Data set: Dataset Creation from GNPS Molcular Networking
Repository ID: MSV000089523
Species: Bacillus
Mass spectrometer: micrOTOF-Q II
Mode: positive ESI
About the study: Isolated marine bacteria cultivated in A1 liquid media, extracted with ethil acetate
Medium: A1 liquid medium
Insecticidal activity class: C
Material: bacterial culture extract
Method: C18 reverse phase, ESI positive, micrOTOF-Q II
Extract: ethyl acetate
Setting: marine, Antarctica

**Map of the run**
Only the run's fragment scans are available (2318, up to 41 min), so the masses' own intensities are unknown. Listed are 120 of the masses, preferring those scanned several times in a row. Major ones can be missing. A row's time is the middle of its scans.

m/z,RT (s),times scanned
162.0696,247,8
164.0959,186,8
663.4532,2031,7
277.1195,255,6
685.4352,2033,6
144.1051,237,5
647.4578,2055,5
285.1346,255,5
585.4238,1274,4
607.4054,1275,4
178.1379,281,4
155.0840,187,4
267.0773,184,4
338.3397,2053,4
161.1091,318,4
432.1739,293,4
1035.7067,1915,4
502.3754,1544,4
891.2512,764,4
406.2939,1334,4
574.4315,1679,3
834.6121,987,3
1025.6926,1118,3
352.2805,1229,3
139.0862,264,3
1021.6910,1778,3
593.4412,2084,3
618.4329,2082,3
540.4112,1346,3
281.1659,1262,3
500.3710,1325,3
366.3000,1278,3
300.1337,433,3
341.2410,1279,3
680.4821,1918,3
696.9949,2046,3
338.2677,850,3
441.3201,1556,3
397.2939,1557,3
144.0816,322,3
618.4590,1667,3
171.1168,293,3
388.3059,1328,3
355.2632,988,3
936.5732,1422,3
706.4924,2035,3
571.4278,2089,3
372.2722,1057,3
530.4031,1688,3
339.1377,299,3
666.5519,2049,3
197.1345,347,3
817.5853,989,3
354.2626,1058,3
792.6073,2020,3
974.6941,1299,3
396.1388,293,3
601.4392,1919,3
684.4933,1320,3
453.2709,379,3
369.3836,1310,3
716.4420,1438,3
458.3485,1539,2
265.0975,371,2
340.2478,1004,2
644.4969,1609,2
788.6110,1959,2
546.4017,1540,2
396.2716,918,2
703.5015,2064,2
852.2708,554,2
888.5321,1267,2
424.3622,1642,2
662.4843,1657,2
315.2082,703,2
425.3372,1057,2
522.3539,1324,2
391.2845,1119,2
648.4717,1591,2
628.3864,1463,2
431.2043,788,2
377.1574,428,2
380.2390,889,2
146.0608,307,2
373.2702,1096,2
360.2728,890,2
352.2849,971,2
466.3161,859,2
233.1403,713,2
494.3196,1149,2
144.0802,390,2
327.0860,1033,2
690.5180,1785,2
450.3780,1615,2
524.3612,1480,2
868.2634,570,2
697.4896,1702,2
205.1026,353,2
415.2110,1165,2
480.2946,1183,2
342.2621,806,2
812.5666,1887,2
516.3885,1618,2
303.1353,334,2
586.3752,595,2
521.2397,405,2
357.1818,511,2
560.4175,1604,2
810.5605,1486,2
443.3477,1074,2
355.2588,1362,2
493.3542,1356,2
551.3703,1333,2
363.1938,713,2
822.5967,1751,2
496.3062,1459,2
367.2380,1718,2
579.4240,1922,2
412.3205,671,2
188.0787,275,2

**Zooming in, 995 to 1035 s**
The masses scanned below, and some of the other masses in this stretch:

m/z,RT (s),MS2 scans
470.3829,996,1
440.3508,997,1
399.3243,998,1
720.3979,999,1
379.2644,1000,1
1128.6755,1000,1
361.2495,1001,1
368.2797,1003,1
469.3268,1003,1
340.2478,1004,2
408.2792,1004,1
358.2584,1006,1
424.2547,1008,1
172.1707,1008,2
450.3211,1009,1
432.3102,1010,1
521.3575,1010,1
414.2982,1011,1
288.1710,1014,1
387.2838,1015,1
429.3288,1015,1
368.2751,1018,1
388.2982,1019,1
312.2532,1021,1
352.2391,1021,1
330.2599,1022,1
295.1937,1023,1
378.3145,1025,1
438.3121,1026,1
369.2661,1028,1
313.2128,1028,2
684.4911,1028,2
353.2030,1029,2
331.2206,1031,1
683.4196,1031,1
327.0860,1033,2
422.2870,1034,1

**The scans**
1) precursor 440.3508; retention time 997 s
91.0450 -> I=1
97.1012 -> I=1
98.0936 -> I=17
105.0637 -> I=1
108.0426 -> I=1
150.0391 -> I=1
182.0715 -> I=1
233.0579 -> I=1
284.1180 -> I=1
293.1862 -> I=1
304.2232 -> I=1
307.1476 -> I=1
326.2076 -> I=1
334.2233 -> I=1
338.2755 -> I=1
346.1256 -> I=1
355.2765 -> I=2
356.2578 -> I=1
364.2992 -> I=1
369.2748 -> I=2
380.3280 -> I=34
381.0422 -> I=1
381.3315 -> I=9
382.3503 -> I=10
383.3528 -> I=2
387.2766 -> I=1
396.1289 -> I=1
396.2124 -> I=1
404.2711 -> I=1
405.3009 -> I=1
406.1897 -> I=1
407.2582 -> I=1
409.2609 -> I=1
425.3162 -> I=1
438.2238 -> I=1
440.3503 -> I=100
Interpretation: C29H46NO2+; most likely C29H45NO2 as [M+H]+. No structure assigned.

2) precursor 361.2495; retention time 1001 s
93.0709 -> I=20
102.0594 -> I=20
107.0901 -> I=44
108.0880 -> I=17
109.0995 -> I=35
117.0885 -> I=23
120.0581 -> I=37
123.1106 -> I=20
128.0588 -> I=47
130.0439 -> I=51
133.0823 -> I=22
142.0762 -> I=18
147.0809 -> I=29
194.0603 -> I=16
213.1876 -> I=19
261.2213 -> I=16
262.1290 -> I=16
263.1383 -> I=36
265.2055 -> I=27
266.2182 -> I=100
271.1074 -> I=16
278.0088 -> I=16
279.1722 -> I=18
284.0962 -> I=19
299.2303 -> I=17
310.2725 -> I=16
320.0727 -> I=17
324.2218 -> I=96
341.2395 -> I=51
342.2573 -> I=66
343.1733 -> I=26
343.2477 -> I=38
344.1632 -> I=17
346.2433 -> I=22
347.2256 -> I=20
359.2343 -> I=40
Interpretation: Precursor loses HF to 341.2395. Small ions: 93.0709 C7H9+. No confident formula. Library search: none.

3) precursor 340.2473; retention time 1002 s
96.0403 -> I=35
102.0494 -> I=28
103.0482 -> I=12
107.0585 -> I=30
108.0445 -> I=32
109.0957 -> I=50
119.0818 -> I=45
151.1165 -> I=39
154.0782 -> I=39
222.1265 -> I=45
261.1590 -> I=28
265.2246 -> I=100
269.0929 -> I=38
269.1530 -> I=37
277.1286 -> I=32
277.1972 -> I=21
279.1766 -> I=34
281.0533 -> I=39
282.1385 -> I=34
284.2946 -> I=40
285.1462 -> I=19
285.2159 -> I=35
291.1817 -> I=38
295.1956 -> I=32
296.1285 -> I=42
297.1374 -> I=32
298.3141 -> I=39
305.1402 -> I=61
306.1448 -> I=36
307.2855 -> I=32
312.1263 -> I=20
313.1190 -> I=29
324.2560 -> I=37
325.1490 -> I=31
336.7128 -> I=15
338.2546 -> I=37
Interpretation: Best ion formula, uncertain: C19H34NO4+. Another ion of the same compound would help confirm this. Much of the strong signal is not assigned to this ion.

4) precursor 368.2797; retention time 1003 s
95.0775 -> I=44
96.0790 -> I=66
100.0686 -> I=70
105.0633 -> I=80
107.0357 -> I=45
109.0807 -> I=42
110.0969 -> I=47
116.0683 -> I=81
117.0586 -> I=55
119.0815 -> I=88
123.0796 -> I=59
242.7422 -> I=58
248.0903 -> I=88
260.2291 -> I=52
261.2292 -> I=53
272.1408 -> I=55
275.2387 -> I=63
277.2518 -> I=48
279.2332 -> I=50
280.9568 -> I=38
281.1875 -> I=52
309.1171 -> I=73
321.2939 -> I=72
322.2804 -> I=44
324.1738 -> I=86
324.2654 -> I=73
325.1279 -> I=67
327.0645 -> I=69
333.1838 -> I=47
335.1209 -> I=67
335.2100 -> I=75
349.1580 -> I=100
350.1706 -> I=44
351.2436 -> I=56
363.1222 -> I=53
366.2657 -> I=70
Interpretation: Best ion formula, uncertain: C21H38NO4+. Much of the strong signal is not assigned to this ion.

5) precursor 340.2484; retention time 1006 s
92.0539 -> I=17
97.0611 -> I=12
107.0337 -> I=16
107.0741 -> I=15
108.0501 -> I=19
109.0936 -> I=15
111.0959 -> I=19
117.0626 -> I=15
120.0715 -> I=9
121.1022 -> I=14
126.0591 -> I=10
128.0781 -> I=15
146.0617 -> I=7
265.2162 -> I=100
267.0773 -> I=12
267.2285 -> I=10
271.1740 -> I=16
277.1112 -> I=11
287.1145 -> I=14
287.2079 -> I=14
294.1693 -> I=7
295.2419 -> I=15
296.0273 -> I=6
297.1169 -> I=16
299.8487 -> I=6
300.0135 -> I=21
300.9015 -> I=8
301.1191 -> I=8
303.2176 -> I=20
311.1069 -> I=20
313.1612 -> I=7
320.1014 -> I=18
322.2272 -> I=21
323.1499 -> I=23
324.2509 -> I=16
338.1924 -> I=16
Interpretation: Best ion formula, uncertain: C19H34NO4+. Much of the strong signal is not assigned to this ion.

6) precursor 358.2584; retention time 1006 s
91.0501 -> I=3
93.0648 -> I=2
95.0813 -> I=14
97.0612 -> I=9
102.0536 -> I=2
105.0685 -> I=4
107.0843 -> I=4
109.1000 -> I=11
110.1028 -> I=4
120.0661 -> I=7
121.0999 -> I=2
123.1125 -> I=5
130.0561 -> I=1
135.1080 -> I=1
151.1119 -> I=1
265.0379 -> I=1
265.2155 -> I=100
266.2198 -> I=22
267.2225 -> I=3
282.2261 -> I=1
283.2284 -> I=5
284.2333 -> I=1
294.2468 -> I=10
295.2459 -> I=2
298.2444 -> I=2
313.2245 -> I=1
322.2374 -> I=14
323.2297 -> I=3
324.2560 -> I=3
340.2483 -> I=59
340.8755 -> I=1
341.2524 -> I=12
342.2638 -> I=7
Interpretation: The ion is C19H36NO5+.
Annotated peaks: m/z 109.1000 C8H13+; m/z 120.0661 C4H10NO3+; m/z 265.2155 C17H29O2+ (loss of C2H7NO3); m/z 283.2284 C17H31O3+ (loss of C2H5NO2); m/z 322.2374 C19H32NO3+ (loss of 2 H2O); m/z 340.2483 C19H34NO4+ (loss of H2O)

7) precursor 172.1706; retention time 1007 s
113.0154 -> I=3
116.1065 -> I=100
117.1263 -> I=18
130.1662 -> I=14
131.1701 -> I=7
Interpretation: C10H22NO+; most likely C10H21NO as [M+H]+. No structure assigned.
Annotated peaks: m/z 116.1065 C6H14NO+ (loss of C4H8); m/z 117.1263 C7H17O+ (loss of C3H5N)

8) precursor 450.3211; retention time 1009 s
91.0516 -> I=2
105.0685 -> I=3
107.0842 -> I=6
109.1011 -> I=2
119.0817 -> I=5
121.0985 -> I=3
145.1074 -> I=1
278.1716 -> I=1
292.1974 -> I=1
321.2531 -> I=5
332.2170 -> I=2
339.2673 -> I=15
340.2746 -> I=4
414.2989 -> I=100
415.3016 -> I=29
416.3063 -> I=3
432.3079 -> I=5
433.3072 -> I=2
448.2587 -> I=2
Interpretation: [M+H]+ of C26H43NO5: Glycoursodeoxycholic acid, CC(CCC(=O)NCC(=O)O)C1CCC2C3C(O)CC4CC(O)CCC4(C)C3CCC12C, or an isomer much like it.
Annotated peaks: m/z 107.0842 C8H11+; m/z 321.2531 C24H33+; m/z 339.2673 C24H35O+; m/z 414.2989 C26H40NO3+ (loss of 2 H2O); m/z 432.3079 C26H42NO4+ (loss of H2O)

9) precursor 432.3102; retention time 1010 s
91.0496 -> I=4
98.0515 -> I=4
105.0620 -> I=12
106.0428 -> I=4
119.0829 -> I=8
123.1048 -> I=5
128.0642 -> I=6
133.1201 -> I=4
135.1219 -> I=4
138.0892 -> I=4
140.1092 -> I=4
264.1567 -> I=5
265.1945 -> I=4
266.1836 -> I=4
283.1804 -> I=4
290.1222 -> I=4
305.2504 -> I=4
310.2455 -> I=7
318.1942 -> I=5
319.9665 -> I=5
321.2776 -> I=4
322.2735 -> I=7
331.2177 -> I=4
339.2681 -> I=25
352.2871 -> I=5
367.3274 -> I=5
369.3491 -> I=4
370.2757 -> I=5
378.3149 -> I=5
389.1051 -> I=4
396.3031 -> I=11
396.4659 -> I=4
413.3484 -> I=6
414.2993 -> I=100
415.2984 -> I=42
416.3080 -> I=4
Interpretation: Comes out with scan 8, and together they fit one molecule, C26H43NO5, as [M+H]+ there and [M+H-H2O]+ here. So this ion is probably C26H42NO4+.
Annotated peaks: m/z 138.0892 C8H12NO+; m/z 264.1567 C15H22NO3+; m/z 321.2776 C21H37O2+; m/z 322.2735 C20H36NO2+; m/z 339.2681 C24H35O+ (loss of C2H7NO3); m/z 352.2871 C21H38NO3+ (loss of C5H4O); m/z 370.2757 C24H36NO2+ (loss of C2H6O2); m/z 414.2993 C26H40NO3+ (loss of H2O)

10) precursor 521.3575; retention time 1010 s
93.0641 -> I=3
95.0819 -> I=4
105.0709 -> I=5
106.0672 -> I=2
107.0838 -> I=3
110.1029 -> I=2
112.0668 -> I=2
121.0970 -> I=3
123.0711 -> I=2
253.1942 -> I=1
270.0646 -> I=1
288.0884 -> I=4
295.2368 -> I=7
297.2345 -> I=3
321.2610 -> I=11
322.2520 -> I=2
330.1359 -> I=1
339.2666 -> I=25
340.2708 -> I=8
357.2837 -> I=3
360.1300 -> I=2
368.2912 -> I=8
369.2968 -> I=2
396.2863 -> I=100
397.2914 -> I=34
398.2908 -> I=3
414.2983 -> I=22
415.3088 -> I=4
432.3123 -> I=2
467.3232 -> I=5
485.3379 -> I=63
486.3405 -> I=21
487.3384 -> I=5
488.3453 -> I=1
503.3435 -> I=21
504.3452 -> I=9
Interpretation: Best ion formula, uncertain: C29H49N2O6+.
Annotated peaks: m/z 105.0709 C8H9+; m/z 295.2368 C17H31N2O2+; m/z 321.2610 C17H37O5+; m/z 368.2912 C25H38NO+; m/z 396.2863 C26H38NO2+; m/z 414.2983 C26H40NO3+; m/z 467.3232 C29H43N2O3+ (loss of 3 H2O); m/z 485.3379 C29H45N2O4+ (loss of 2 H2O); m/z 503.3435 C29H47N2O5+ (loss of H2O)

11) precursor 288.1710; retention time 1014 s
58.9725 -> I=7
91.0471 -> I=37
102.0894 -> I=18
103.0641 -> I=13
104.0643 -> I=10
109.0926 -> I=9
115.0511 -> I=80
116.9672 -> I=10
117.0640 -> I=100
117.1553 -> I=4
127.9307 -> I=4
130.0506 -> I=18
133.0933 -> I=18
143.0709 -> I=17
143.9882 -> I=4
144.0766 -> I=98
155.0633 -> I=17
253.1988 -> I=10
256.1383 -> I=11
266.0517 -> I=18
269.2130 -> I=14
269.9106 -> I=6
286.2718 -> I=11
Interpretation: Small ions: 117.0640 C4H9N2O2+. Formula candidates: C16H22N3O2+ 0.33. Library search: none.

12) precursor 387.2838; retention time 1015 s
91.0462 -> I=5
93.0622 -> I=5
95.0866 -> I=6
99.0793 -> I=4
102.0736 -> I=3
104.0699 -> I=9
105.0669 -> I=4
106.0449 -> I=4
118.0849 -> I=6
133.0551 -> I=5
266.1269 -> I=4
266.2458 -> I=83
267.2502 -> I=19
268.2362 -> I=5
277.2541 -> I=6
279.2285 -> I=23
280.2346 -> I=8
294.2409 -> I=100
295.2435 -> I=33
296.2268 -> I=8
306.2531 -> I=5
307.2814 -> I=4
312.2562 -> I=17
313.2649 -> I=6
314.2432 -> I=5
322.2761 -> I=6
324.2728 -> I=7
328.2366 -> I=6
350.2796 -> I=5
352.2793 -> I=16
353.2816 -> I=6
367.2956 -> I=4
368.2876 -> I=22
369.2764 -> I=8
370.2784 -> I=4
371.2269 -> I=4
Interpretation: Small ions: 118.0849 C5H12NO2+, 104.0699 C4H10NO2+, 95.0866 C7H11+. No confident formula. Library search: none.

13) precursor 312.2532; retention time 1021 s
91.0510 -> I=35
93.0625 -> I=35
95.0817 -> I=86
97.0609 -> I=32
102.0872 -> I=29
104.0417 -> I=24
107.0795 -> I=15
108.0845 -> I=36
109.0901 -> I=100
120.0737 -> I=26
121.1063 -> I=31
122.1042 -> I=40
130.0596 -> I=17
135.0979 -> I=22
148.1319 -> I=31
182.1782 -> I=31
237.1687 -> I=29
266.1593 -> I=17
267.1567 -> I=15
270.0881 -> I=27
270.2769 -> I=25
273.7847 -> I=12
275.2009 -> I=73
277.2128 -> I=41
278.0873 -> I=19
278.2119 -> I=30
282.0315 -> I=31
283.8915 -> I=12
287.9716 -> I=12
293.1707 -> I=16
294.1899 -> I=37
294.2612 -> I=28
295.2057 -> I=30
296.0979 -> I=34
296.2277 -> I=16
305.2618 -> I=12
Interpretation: Precursor loses H2O + NH3 to 277.2128. Small ions: 148.1319 C7H18NO2+, 107.0795 C3H11N2O2+. No confident formula. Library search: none.

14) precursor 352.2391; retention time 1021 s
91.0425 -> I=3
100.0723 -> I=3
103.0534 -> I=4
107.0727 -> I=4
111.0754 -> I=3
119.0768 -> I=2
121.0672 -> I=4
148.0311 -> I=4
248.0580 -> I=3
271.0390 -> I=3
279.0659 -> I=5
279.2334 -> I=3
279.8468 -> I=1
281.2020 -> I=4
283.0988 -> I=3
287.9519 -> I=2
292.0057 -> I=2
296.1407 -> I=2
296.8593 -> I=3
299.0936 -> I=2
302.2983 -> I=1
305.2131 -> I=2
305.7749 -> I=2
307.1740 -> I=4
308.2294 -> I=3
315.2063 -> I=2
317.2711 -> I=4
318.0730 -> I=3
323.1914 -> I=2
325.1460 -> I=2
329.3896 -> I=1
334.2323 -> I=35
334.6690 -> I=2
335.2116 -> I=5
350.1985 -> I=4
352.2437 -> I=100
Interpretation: Precursor loses NH3 to 335.2116. Formula candidates: C19H34N3OS+ 0.13. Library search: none.

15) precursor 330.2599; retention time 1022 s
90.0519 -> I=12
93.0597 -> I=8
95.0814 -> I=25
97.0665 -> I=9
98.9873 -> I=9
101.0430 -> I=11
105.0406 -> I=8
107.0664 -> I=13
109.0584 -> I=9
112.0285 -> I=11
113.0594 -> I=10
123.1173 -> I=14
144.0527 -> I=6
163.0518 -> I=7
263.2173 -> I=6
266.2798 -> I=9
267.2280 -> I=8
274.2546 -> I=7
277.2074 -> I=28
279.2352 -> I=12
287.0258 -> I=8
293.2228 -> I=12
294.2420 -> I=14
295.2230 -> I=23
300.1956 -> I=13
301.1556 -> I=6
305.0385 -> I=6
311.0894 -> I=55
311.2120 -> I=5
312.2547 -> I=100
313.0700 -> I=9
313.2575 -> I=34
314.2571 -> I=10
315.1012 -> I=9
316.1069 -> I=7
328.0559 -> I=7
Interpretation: Best ion formula, uncertain: C18H36NO4+. Another ion of the same compound would help confirm this.

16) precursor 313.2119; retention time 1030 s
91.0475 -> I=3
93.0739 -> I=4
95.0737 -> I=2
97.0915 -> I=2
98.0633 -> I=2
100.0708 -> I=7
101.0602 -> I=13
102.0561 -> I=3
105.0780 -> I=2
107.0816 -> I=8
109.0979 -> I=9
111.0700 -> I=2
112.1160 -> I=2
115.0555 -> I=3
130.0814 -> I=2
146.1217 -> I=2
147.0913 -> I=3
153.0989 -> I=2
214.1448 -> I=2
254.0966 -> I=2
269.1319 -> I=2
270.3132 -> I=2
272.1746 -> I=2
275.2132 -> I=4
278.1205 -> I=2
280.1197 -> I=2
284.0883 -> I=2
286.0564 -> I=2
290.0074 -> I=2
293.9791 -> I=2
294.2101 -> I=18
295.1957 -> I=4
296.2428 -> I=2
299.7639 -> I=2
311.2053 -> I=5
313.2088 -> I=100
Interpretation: Small ions: 102.0561 C4H8NO2+. No confident formula. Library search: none.

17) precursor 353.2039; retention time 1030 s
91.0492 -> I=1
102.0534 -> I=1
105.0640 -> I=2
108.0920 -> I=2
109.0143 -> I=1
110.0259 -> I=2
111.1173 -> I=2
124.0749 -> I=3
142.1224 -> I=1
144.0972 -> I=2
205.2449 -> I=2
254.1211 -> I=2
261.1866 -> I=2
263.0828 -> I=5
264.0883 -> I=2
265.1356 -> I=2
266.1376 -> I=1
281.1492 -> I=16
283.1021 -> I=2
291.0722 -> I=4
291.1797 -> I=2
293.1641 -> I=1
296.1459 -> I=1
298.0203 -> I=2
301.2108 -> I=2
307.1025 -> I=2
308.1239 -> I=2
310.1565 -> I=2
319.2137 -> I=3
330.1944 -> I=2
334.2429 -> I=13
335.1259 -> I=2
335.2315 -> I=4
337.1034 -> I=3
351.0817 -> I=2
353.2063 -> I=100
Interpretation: Precursor loses H2S to 319.2137. Small ions: 111.1173 C8H15+, 105.0640 C3H9N2O2+, 102.0534 C4H8NO2+. No confident formula. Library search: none.

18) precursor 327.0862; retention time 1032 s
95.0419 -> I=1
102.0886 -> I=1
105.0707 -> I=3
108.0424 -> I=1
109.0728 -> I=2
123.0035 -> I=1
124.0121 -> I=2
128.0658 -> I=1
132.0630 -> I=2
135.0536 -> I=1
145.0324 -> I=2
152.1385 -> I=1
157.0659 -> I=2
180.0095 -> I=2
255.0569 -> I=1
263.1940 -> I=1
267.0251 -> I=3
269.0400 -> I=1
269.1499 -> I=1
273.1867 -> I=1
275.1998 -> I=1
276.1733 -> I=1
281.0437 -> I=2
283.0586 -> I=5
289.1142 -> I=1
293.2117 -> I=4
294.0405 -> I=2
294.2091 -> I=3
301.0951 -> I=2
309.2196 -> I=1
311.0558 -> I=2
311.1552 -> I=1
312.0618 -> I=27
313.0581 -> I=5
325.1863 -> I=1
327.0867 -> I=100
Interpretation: Best ion formula, uncertain: C18H15O6+.
Annotated peaks: m/z 105.0707 C8H9+; m/z 157.0659 C11H9O+; m/z 269.0400 C15H9O5+ (loss of C3H6O); m/z 281.0437 C16H9O5+ (loss of C2H6O); m/z 283.0586 C16H11O5+ (loss of C2H4O); m/z 311.0558 C17H11O6+ (loss of CH4); m/z 327.0867 precursor

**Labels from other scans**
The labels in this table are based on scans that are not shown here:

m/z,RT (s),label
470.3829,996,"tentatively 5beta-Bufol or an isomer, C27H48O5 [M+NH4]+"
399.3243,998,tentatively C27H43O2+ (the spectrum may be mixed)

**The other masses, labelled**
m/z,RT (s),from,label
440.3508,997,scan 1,probably C29H45NO2 [M+H]+
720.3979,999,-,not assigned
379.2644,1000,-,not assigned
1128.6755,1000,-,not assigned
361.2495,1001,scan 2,not assigned
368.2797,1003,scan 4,tentatively C21H38NO4+ (the spectrum may be mixed)
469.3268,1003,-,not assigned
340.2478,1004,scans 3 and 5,tentatively C19H34NO4+ (the spectrum may be mixed)
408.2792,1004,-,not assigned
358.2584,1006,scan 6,C19H36NO5+
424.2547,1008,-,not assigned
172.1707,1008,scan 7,probably C10H21NO [M+H]+
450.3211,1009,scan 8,"Glycoursodeoxycholic acid or an isomer, C26H43NO5 [M+H]+"
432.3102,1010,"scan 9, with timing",probably [M+H-H2O]+ of the molecule that gives 450.3211 (Glycoursodeoxycholic acid or an isomer)
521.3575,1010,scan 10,tentatively C29H49N2O6+
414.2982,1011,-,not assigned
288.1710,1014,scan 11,not assigned
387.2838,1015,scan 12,not assigned
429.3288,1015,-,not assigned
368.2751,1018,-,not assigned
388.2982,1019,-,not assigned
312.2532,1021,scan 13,not assigned
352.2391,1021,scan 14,not assigned
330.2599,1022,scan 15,tentatively C18H36NO4+
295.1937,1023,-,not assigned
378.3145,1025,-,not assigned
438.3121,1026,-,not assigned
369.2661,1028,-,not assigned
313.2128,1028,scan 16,not assigned
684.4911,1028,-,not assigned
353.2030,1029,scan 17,not assigned
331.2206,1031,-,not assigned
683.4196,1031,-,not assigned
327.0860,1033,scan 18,tentatively C18H15O6+
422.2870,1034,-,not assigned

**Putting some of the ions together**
- At 1009 s, 2 masses probably come from one molecule, Glycoursodeoxycholic acid or an isomer (C26H43NO5): 450.3211 [M+H]+ and 432.3102 [M+H-H2O]+.